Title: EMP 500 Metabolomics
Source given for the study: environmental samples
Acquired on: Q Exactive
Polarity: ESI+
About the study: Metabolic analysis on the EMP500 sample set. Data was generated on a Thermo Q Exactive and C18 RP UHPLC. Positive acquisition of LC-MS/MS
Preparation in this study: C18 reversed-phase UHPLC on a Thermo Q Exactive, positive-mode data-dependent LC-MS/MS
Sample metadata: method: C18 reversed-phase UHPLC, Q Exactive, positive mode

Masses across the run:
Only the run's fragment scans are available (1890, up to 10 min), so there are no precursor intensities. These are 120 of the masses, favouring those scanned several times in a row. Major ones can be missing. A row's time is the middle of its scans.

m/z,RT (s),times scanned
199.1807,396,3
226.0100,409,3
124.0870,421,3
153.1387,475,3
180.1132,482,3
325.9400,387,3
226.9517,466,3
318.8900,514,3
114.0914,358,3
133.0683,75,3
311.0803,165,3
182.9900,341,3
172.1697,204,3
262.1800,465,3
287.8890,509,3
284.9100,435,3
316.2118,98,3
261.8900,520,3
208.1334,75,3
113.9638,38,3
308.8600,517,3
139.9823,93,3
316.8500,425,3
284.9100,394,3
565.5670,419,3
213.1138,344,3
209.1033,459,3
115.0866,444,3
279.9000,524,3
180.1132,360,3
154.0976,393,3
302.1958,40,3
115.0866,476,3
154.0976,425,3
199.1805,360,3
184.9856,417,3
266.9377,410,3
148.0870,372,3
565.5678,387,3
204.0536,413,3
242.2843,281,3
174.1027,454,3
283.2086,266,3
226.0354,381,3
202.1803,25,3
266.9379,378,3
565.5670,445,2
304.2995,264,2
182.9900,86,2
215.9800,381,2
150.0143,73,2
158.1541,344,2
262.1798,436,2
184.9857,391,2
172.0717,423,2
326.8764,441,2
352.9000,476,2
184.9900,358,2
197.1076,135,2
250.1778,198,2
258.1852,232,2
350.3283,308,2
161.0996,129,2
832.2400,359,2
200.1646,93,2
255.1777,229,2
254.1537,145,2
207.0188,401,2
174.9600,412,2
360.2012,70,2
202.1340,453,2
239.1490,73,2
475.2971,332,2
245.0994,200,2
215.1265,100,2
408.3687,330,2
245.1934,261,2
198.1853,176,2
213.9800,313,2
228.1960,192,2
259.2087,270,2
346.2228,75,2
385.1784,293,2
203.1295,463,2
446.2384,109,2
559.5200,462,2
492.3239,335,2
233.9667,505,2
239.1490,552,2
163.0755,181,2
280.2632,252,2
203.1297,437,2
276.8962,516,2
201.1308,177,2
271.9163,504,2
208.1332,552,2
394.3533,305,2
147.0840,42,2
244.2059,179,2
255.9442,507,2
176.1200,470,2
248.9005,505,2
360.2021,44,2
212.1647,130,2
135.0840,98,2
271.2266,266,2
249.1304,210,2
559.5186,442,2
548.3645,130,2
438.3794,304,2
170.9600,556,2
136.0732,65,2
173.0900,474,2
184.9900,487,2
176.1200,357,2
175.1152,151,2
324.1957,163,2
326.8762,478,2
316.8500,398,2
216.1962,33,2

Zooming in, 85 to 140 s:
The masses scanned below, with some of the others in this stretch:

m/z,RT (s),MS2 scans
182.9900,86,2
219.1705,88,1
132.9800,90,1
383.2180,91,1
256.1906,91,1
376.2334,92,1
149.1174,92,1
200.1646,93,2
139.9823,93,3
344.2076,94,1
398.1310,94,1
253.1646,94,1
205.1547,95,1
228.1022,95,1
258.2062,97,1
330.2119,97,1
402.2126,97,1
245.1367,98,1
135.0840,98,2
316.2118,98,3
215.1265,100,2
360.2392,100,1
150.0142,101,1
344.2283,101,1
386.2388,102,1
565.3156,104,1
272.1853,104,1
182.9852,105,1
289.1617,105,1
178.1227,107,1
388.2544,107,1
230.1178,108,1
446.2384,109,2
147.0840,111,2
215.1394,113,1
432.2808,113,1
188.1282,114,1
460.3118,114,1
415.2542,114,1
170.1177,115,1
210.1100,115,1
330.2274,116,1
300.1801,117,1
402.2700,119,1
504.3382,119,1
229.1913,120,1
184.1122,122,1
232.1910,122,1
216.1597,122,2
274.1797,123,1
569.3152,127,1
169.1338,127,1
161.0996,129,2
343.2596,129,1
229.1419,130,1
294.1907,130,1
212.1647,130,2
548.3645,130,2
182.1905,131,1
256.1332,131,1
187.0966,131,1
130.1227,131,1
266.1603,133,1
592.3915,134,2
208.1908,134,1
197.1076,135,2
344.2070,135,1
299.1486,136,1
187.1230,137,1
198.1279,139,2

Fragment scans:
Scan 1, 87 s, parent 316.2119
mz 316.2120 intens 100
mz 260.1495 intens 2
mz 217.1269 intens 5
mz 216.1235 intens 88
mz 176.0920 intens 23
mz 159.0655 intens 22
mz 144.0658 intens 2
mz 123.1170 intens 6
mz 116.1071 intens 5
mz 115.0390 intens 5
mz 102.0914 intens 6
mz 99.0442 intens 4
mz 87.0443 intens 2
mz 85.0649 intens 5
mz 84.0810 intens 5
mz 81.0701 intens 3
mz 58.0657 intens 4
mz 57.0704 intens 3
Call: [M+H]+ of C16H29NO5; best candidate, uncertain: COC(=O)CCC(=O)OCCN1C(C)(C)CC(O)CC1(C)C.
Peak formulas, by exact mass:
58.0657: C3H8N+
84.0810: C5H10N+
85.0649: C5H9O+
99.0442: C5H7O2+
102.0914: C5H12NO+
115.0390: C5H7O3+
116.1071: C6H14NO+
123.1170: C9H15+
159.0655: C7H11O4+
176.0920: C7H14NO4+
216.1235: C10H18NO4+
316.2120: C16H30NO5+ precursor
Ranked candidates for C16H29NO5 [M+H]+:
COC(=O)CCC(=O)OCCN1C(C)(C)CC(O)CC1(C)C, p=0.65
C=C(CC(=O)OC)OOCCN1C(C)(C)CC(O)CC1(C)C, p=0.06
COC(=O)CCC(=O)OCCN1C(C)(C)CCC(O)C1(C)C, p=0.03
not listed, p=0.26

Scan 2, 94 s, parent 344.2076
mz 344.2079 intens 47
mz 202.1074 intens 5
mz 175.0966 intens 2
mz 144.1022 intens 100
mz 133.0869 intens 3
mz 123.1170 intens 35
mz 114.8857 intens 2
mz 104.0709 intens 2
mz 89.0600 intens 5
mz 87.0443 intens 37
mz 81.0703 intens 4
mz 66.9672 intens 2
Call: Tentative composition C17H30NO6+.
Peak formulas, by exact mass:
81.0703: C6H9+
87.0443: C4H7O2+
89.0600: C4H9O2+
123.1170: C9H15+
144.1022: C7H14NO2+
202.1074: C9H16NO4+
344.2079: C17H30NO6+ precursor
Ranked candidates for C17H29NO6 [M+H]+:
CC(=O)OCCN1C(C)(C)CC(OC(=O)CCC(=O)O)CC1(C)C (in silico), p=0.13
not listed, p=0.87

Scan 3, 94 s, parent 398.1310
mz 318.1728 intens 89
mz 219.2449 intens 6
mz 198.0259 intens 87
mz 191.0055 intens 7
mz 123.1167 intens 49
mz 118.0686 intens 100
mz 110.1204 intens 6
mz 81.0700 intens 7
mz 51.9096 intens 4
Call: Tentative composition C18H21N3NaO6+. Another ion of the same compound would help confirm this. Some main peaks are unassigned, so the spectrum may be mixed.

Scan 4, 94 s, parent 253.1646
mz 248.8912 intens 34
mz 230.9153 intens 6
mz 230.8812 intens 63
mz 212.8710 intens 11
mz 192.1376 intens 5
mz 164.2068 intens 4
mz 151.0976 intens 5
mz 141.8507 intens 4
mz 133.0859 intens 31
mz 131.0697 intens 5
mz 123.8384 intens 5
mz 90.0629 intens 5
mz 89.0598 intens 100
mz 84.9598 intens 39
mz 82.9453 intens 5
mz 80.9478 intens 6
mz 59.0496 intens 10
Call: Likely formula C11H24O6 ([M+H]+, ion C11H25O6+). Some main peaks are unassigned, so the spectrum may be mixed.

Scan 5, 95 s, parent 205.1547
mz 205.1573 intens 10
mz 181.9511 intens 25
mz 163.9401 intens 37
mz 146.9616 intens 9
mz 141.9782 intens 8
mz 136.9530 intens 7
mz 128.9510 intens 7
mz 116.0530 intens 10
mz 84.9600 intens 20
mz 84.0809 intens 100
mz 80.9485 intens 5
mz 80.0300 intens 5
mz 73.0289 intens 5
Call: Ion formula C9H21N2O3+; adduct and structure open.
Peak formulas, by exact mass:
73.0289: C3H5O2+
84.0809: C5H10N+
205.1573: C9H21N2O3+ precursor
Ranked candidates for C9H20N2O3 [M+H]+:
2-amino-6-(1-hydroxypropan-2-ylamino)hexanoic acid, CC(CO)NCCCCC(N)C(=O)O, p=0.09
CC(O)CNCCCCC(N)C(=O)O (in silico), p=0.07
CC(CO)NC(CCCCN)C(=O)O, p=0.07
6-amino-2-(2-hydroxypropylamino)hexanoic acid, CC(O)CNC(CCCCN)C(=O)O, p=0.06
3-hydroxypropyl (2S)-2,6-diaminohexanoate, NCCCCC(N)C(=O)OCCCO, p=0.04
not listed, p=0.67

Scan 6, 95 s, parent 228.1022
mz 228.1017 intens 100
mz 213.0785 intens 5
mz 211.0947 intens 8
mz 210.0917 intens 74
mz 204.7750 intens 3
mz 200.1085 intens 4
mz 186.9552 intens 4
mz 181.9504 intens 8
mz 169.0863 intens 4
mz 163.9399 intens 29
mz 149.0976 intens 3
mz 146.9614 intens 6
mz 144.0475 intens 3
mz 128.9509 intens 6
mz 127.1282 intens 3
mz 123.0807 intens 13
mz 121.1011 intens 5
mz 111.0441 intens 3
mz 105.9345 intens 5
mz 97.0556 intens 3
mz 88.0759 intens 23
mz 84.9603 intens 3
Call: Likely formula C14H13NO2 ([M+H]+, ion C14H14NO2+).
Peak formulas, by exact mass:
111.0441: C6H7O2+
123.0807: C8H11O+
200.1085: C13H14NO+ (CO lost)
210.0917: C14H12NO+ (H2O lost)
228.1017: C14H14NO2+ precursor

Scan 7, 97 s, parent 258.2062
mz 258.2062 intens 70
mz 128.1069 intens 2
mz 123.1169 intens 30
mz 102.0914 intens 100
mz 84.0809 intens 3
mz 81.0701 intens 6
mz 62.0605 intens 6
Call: Likely formula C14H27NO3 ([M+H]+, ion C14H28NO3+).
Peak formulas, by exact mass:
62.0605: C2H8NO+
81.0701: C6H9+
102.0914: C5H12NO+
123.1169: C9H15+
258.2062: C14H28NO3+ precursor
Ranked candidates for C14H27NO3 [M+H]+:
CCC(=O)OC1CC(C)(C)N(CCO)C(C)(C)C1 (in silico), p=0.06
CCOC(=O)C1CC(C)(C)N(CCO)C(C)(C)C1, p=0.06
not listed, p=0.88

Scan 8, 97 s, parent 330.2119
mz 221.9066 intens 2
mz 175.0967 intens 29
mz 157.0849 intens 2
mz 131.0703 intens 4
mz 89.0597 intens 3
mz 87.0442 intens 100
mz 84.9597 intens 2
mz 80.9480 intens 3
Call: Tentative composition C13H32NO8+. Another ion of the same compound would help confirm this.
Peak formulas, by exact mass:
87.0442: C4H7O2+
131.0703: C6H11O3+
175.0967: C8H15O4+

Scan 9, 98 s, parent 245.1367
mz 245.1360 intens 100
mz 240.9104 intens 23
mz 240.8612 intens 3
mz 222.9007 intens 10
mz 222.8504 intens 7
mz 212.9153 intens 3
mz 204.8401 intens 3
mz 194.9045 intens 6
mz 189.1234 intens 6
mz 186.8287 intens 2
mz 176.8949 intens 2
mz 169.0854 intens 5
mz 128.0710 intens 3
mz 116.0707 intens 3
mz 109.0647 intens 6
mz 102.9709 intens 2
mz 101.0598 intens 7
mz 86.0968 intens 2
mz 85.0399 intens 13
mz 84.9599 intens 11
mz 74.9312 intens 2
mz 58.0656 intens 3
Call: Low-mass fragments fit 86.0968 C5H12N+, 85.0399 C3H5N2O+, 58.0656 C3H8N+.

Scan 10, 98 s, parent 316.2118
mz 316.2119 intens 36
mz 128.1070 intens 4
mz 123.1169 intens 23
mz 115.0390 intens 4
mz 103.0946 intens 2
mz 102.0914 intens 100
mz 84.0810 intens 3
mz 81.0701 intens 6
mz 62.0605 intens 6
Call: Likely formula C16H29NO5 ([M+H]+, ion C16H30NO5+). Likely class: Fatty Acyls.
Peak formulas, by exact mass:
62.0605: C2H8NO+
81.0701: C6H9+
102.0914: C5H12NO+
115.0390: C5H7O3+
123.1169: C9H15+
316.2119: C16H30NO5+ precursor
Ranked candidates for C16H29NO5 [M+H]+:
COC(=O)CCC(=O)OCCN1C(C)(C)CC(O)CC1(C)C, p=0.11
CC1(C)CC(OC(=O)CCCC(=O)O)CC(C)(C)N1CCO (in silico), p=0.03
COC(=O)CCC(=O)OC1CC(C)(C)N(CCO)C(C)(C)C1 (in silico), p=0.03
not listed, p=0.83

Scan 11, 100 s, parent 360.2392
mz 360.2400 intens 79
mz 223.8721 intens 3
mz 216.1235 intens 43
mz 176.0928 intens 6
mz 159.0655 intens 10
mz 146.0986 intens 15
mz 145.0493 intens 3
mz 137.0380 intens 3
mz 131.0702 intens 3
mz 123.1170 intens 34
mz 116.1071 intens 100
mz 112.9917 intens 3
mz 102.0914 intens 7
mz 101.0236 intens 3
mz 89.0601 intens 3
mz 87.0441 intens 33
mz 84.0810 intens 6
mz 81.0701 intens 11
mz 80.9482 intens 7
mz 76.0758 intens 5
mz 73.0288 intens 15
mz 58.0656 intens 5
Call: Likely formula C18H33NO6 ([M+H]+, ion C18H34NO6+). This scan alone may not settle the call.
Peak formulas, by exact mass:
58.0656: C3H8N+
73.0288: C3H5O2+
76.0758: C3H10NO+
81.0701: C6H9+
84.0810: C5H10N+
87.0441: C4H7O2+
102.0914: C5H12NO+
116.1071: C6H14NO+
123.1170: C9H15+
159.0655: C7H11O4+
176.0928: C7H14NO4+
216.1235: C10H18NO4+
360.2400: C18H34NO6+ precursor

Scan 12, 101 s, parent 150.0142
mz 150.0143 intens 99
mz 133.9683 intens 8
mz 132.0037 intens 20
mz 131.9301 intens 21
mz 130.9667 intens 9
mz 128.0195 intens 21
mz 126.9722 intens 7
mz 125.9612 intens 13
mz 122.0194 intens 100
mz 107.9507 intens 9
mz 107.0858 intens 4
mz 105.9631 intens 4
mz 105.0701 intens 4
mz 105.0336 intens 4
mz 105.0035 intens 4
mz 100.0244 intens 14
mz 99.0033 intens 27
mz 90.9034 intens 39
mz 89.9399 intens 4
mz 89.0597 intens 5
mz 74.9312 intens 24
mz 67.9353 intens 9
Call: Losses from the precursor: H2O to 132.0037, CO to 122.0194.

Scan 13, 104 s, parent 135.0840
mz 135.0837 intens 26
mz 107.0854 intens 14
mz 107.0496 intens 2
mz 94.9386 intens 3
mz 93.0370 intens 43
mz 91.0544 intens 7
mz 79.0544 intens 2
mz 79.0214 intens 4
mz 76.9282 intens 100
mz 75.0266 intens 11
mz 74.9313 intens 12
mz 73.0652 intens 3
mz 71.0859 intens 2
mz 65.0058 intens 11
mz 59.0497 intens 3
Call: Tentative composition C6H15OS+.

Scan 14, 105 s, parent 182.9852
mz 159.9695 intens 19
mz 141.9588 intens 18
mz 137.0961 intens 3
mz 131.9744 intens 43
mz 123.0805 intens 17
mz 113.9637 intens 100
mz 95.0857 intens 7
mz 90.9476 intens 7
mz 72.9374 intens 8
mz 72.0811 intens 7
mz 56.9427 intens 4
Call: Reads as inorganic or metal-containing ion.

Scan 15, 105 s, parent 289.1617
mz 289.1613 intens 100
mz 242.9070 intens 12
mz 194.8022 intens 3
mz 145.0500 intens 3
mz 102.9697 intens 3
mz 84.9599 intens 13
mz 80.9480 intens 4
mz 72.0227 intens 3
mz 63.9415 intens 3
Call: Ion formula C12H26NaO6+; adduct and structure open. Another ion of the same compound would help confirm this.

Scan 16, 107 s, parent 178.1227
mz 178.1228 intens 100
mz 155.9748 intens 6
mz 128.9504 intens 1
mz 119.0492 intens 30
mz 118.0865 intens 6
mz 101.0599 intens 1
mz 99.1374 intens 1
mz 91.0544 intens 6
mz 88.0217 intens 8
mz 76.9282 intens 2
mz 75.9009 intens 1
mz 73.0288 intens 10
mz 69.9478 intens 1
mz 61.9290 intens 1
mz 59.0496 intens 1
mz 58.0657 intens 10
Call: Ion formula C11H16NO+; adduct and structure open.
Peak formulas, by exact mass:
58.0657: C3H8N+
91.0544: C7H7+ (C4H9NO lost)
119.0492: C8H7O+ (C3H9N lost)
178.1228: C11H16NO+ precursor
Ranked candidates for C11H16NO [M]+:
trimethyl(phenacyl)azanium, C[N+](C)(C)CC(=O)c1ccccc1, p=0.40
(2-formylphenyl)methyl-trimethylazanium, C[N+](C)(C)Cc1ccccc1C=O, p=0.14
(3-formylphenyl)methyl-trimethylazanium, C[N+](C)(C)Cc1cccc(C=O)c1, p=0.10
(4-formylphenyl)methyl-trimethylazanium, C[N+](C)(C)Cc1ccc(C=O)cc1, p=0.03
not listed, p=0.33

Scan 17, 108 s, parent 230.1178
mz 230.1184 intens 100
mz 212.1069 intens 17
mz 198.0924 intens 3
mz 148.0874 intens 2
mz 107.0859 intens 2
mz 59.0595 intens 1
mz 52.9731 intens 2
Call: Likely formula C14H15NO2 ([M+H]+, ion C14H16NO2+).
Peak formulas, by exact mass:
107.0859: C8H11+
198.0924: C13H12NO+ (CH4O lost)
212.1069: C14H14NO+ (H2O lost)
230.1184: C14H16NO2+ precursor
Ranked candidates for C14H15NO2 [M+H]+:
5,6,7,8,9,10-hexahydrocyclohepta[b]indole-4-carboxylic acid, O=C(O)c1cccc2c3c([nH]c12)CCCCC3, p=0.11
not listed, p=0.89

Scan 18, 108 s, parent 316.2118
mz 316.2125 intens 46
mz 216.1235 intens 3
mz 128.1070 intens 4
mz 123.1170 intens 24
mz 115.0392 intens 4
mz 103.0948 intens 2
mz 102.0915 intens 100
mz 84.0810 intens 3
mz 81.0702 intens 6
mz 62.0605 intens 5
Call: Likely formula C16H29NO5 ([M+H]+, ion C16H30NO5+). Likely class: Fatty Acyls.
Peak formulas, by exact mass:
62.0605: C2H8NO+
81.0702: C6H9+
102.0915: C5H12NO+
115.0392: C5H7O3+
123.1170: C9H15+
316.2125: C16H30NO5+ precursor
Ranked candidates for C16H29NO5 [M+H]+:
COC(=O)CCC(=O)OCCN1C(C)(C)CC(O)CC1(C)C, p=0.11
CC1(C)CC(OC(=O)CCCC(=O)O)CC(C)(C)N1CCO (in silico), p=0.03
COC(=O)CCC(=O)OC1CC(C)(C)N(CCO)C(C)(C)C1 (in silico), p=0.03
not listed, p=0.83

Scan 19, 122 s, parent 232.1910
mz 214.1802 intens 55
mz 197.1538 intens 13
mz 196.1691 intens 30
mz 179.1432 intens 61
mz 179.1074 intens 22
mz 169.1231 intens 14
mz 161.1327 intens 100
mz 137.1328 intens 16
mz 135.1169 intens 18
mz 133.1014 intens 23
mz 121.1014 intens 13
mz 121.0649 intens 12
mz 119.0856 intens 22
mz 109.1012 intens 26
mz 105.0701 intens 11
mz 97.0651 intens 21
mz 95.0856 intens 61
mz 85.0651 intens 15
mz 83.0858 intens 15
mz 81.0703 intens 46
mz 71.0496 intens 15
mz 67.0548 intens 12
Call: Ion formula C12H26NO3+; adduct and structure open.
Peak formulas, by exact mass:
67.0548: C5H7+
71.0496: C4H7O+
81.0703: C6H9+
83.0858: C6H11+
85.0651: C5H9O+
95.0856: C7H11+
97.0651: C6H9O+
105.0701: C8H9+
109.1012: C8H13+
119.0856: C9H11+
121.0649: C8H9O+
121.1014: C9H13+
133.1014: C10H13+
135.1169: C10H15+
137.1328: C10H17+
161.1327: C12H17+
169.1231: C10H17O2+
179.1432: C12H19O+ (2 H2O + NH3 lost)
196.1691: C12H22NO+ (2 H2O lost)
197.1538: C12H21O2+ (H2O + NH3 lost)
214.1802: C12H24NO2+ (H2O lost)

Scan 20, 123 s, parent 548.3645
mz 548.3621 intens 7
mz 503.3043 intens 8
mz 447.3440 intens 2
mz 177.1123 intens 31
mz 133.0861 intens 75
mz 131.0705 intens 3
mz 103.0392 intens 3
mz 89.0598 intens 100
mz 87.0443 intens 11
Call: Likely formula C24H50O12 ([M+NH4]+, ion C24H54NO12+). Likely class: Organooxygen compounds.
Peak formulas, by exact mass:
87.0443: C4H7O2+
89.0598: C4H9O2+
133.0861: C6H13O3+
177.1123: C8H17O4+
503.3043: C22H47O12+ (C2H7N lost)
548.3621: C24H54NO12+ precursor
Ranked candidates for C24H50O12 [M+NH4]+:
CCOCCOCCOCCOCCOCCOCCOCCOCCOCCOCCOCCO (in silico), p=0.13
not listed, p=0.87

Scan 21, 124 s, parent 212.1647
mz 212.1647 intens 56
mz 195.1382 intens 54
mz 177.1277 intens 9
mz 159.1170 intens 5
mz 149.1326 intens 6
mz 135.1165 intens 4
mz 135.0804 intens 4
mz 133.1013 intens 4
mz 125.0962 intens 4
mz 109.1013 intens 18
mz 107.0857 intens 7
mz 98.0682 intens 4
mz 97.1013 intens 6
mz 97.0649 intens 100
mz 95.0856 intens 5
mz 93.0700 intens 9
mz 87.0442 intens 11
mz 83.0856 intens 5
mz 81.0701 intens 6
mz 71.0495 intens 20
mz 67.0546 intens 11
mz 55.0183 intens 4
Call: Ion formula C12H22NO2+; adduct and structure open.
Peak formulas, by exact mass:
55.0183: C3H3O+
67.0546: C5H7+
71.0495: C4H7O+
81.0701: C6H9+
83.0856: C6H11+
87.0442: C4H7O2+
93.0700: C7H9+
95.0856: C7H11+
97.0649: C6H9O+
97.1013: C7H13+
107.0857: C8H11+
109.1013: C8H13+
125.0962: C8H13O+ (C4H9NO lost)
133.1013: C10H13+
149.1326: C11H17+ (CH5NO2 lost)
159.1170: C12H15+ (2 H2O + NH3 lost)
177.1277: C12H17O+ (H2O + NH3 lost)
195.1382: C12H19O2+ (NH3 lost)
212.1647: C12H22NO2+ precursor

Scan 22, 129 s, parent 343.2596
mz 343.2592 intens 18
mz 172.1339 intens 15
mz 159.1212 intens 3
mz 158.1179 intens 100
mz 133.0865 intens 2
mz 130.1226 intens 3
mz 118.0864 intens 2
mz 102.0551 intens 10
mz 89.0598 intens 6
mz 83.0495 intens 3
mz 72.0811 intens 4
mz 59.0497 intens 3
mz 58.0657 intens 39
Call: Tentative formulas, best first: C18H35N2O4+ 0.90. Top candidate: [M+H]+ of C18H34N2O4. Under C18H35N2O4+: fragments: 172.1339 C9H18NO2+, 158.1179 C8H16NO2+, 102.0551 C4H8NO2+, 58.0657 C3H8N+.

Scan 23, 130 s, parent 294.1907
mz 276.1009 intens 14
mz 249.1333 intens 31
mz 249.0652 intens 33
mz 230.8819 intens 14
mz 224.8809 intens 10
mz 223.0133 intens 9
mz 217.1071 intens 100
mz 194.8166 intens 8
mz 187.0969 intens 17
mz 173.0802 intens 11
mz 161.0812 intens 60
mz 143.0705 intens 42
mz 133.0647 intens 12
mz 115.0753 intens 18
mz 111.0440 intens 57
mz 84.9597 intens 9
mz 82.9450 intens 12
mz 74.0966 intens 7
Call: Likely formula C13H24O6 ([M+NH4]+, ion C13H28NO6+).
Peak formulas, by exact mass:
111.0440: C6H7O2+
115.0753: C6H11O2+
133.0647: C9H9O+
143.0705: C7H11O3+
161.0812: C7H13O4+
217.1071: C10H17O5+
249.1333: C11H21O6+ (C2H7N lost)

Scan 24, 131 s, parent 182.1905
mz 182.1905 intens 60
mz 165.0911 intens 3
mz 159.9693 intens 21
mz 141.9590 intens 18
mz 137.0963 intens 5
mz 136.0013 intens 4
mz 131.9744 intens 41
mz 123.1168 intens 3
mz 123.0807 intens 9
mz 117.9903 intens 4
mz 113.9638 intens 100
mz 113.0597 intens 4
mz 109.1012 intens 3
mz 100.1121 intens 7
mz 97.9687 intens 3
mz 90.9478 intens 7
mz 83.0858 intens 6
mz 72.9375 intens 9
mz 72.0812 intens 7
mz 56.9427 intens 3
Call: Ion formula C12H24N+; adduct and structure open. Some main peaks are unassigned, so the spectrum may be mixed.

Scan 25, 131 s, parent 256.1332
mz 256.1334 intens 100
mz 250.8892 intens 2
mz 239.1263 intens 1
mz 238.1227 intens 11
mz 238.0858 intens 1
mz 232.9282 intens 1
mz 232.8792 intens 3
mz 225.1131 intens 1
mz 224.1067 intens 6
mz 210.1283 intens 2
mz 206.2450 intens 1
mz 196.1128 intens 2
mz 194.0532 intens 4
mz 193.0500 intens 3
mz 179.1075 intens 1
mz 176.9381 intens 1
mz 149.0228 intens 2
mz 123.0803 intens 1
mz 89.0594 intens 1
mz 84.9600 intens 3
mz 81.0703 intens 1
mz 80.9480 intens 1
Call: Likely formula C16H17NO2 ([M+H]+, ion C16H18NO2+).

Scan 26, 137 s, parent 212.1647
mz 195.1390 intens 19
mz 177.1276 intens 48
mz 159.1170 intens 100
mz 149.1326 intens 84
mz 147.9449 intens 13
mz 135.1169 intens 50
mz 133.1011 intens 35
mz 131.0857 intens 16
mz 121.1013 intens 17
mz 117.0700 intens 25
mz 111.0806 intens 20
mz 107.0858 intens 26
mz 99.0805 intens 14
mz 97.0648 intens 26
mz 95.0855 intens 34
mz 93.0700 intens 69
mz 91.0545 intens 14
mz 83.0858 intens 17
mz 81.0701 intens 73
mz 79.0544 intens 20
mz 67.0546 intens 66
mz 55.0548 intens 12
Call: Ion formula C12H22NO2+; adduct and structure open.
Peak formulas, by exact mass:
55.0548: C4H7+
67.0546: C5H7+
79.0544: C6H7+
81.0701: C6H9+
83.0858: C6H11+
91.0545: C7H7+
93.0700: C7H9+
95.0855: C7H11+
97.0648: C6H9O+
99.0805: C6H11O+
107.0858: C8H11+
111.0806: C7H11O+
117.0700: C9H9+
121.1013: C9H13+ (C3H9NO2 lost)
131.0857: C10H11+
133.1011: C10H13+
135.1169: C10H15+ (C2H7NO2 lost)
149.1326: C11H17+ (CH5NO2 lost)
159.1170: C12H15+ (2 H2O + NH3 lost)
177.1276: C12H17O+ (H2O + NH3 lost)
195.1390: C12H19O2+ (NH3 lost)

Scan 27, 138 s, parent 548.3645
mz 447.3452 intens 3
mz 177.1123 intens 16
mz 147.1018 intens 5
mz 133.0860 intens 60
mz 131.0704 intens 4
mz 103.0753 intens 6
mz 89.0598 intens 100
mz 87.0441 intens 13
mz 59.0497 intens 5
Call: Likely formula C24H50O12 ([M+NH4]+, ion C24H54NO12+).
Peak formulas, by exact mass:
59.0497: C3H7O+
87.0441: C4H7O2+
89.0598: C4H9O2+
103.0753: C5H11O2+
133.0860: C6H13O3+
147.1018: C7H15O3+
177.1123: C8H17O4+
Ranked candidates for C24H50O12 [M+NH4]+:
CCOCCOCCOCCOCCOCCOCCOCCOCCOCCOCCOCCO (in silico), p=0.13
not listed, p=0.87

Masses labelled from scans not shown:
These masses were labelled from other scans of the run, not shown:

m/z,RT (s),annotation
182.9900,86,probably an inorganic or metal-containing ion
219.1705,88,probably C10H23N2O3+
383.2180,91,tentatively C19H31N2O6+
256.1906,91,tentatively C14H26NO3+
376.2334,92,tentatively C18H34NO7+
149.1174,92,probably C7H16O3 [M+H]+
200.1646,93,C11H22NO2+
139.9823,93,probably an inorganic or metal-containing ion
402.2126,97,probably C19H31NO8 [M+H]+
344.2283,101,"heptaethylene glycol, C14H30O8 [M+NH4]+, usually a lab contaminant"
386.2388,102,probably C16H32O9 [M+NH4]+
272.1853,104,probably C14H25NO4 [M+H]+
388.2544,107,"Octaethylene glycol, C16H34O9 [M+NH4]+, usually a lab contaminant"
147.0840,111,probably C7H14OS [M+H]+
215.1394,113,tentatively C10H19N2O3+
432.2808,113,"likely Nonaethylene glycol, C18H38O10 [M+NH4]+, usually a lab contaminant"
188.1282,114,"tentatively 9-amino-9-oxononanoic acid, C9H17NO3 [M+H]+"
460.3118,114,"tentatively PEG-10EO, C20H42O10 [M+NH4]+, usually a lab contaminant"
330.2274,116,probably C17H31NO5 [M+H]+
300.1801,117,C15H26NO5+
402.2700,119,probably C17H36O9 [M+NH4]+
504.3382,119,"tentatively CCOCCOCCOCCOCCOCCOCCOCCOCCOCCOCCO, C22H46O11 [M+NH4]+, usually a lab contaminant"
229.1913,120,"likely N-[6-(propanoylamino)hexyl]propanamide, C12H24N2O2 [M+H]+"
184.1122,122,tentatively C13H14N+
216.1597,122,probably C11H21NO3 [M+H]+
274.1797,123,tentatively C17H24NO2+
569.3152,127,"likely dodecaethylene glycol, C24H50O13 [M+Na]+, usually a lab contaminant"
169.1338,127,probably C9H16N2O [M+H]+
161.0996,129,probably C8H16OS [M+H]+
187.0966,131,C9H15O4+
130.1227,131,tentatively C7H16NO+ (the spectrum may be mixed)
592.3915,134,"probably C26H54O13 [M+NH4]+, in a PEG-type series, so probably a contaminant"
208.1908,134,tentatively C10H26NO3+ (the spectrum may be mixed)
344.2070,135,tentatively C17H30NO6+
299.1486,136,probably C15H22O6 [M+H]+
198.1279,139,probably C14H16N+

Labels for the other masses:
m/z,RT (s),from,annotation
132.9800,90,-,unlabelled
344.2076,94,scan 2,tentatively C17H30NO6+
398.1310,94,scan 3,tentatively C18H21N3NaO6+ (the spectrum may be mixed)
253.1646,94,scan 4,probably C11H24O6 [M+H]+ (the spectrum may be mixed)
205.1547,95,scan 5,C9H21N2O3+
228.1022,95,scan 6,probably C14H13NO2 [M+H]+
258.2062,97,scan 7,probably C14H27NO3 [M+H]+
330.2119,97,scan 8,tentatively C13H32NO8+
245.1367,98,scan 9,unlabelled
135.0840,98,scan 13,tentatively C6H15OS+
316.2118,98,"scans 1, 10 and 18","tentatively COC(=O)CCC(=O)OCCN1C(C)(C)CC(O)CC1(C)C, C16H29NO5 [M+H]+, usually a lab contaminant"
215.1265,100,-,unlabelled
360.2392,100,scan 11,probably C18H33NO6 [M+H]+
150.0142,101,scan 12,unlabelled
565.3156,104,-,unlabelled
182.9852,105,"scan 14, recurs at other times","probably an inorganic or metal-containing ion (perhaps background, or a peak's tail)"
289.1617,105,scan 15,probably C12H26NaO6+
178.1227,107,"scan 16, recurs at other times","C11H16NO+ (perhaps background, or a peak's tail)"
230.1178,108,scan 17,probably C14H15NO2 [M+H]+
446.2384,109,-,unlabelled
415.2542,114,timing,"probably [M+H]+ of the molecule that gives 432.2808 (likely Nonaethylene glycol), usually a lab contaminant"
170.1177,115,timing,probably [M+H-H2O]+ of the molecule that gives 188.1282 (tentatively 9-amino-9-oxononanoic acid)
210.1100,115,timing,probably [M+Na]+ of the molecule that gives 188.1282 (tentatively 9-amino-9-oxononanoic acid)
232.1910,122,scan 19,C12H26NO3+
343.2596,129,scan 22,unlabelled
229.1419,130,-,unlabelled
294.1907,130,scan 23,probably C13H24O6 [M+NH4]+
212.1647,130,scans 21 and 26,C12H22NO2+
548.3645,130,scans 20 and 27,"probably C24H50O12 [M+NH4]+, in a PEG-type series, so probably a contaminant"
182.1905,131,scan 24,probably C12H24N+ (the spectrum may be mixed)
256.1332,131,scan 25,probably C16H17NO2 [M+H]+
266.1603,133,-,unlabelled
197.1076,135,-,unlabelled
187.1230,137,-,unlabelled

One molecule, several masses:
- At 113 s, 2 masses probably come from one molecule, likely Nonaethylene glycol (C18H38O10), usually a lab contaminant: 432.2808 [M+NH4]+ and 415.2542 [M+H]+.
- At 114 s, 3 masses probably come from one molecule, tentatively 9-amino-9-oxononanoic acid (C9H17NO3): 188.1282 [M+H]+, 210.1100 [M+Na]+ and 170.1177 [M+H-H2O]+.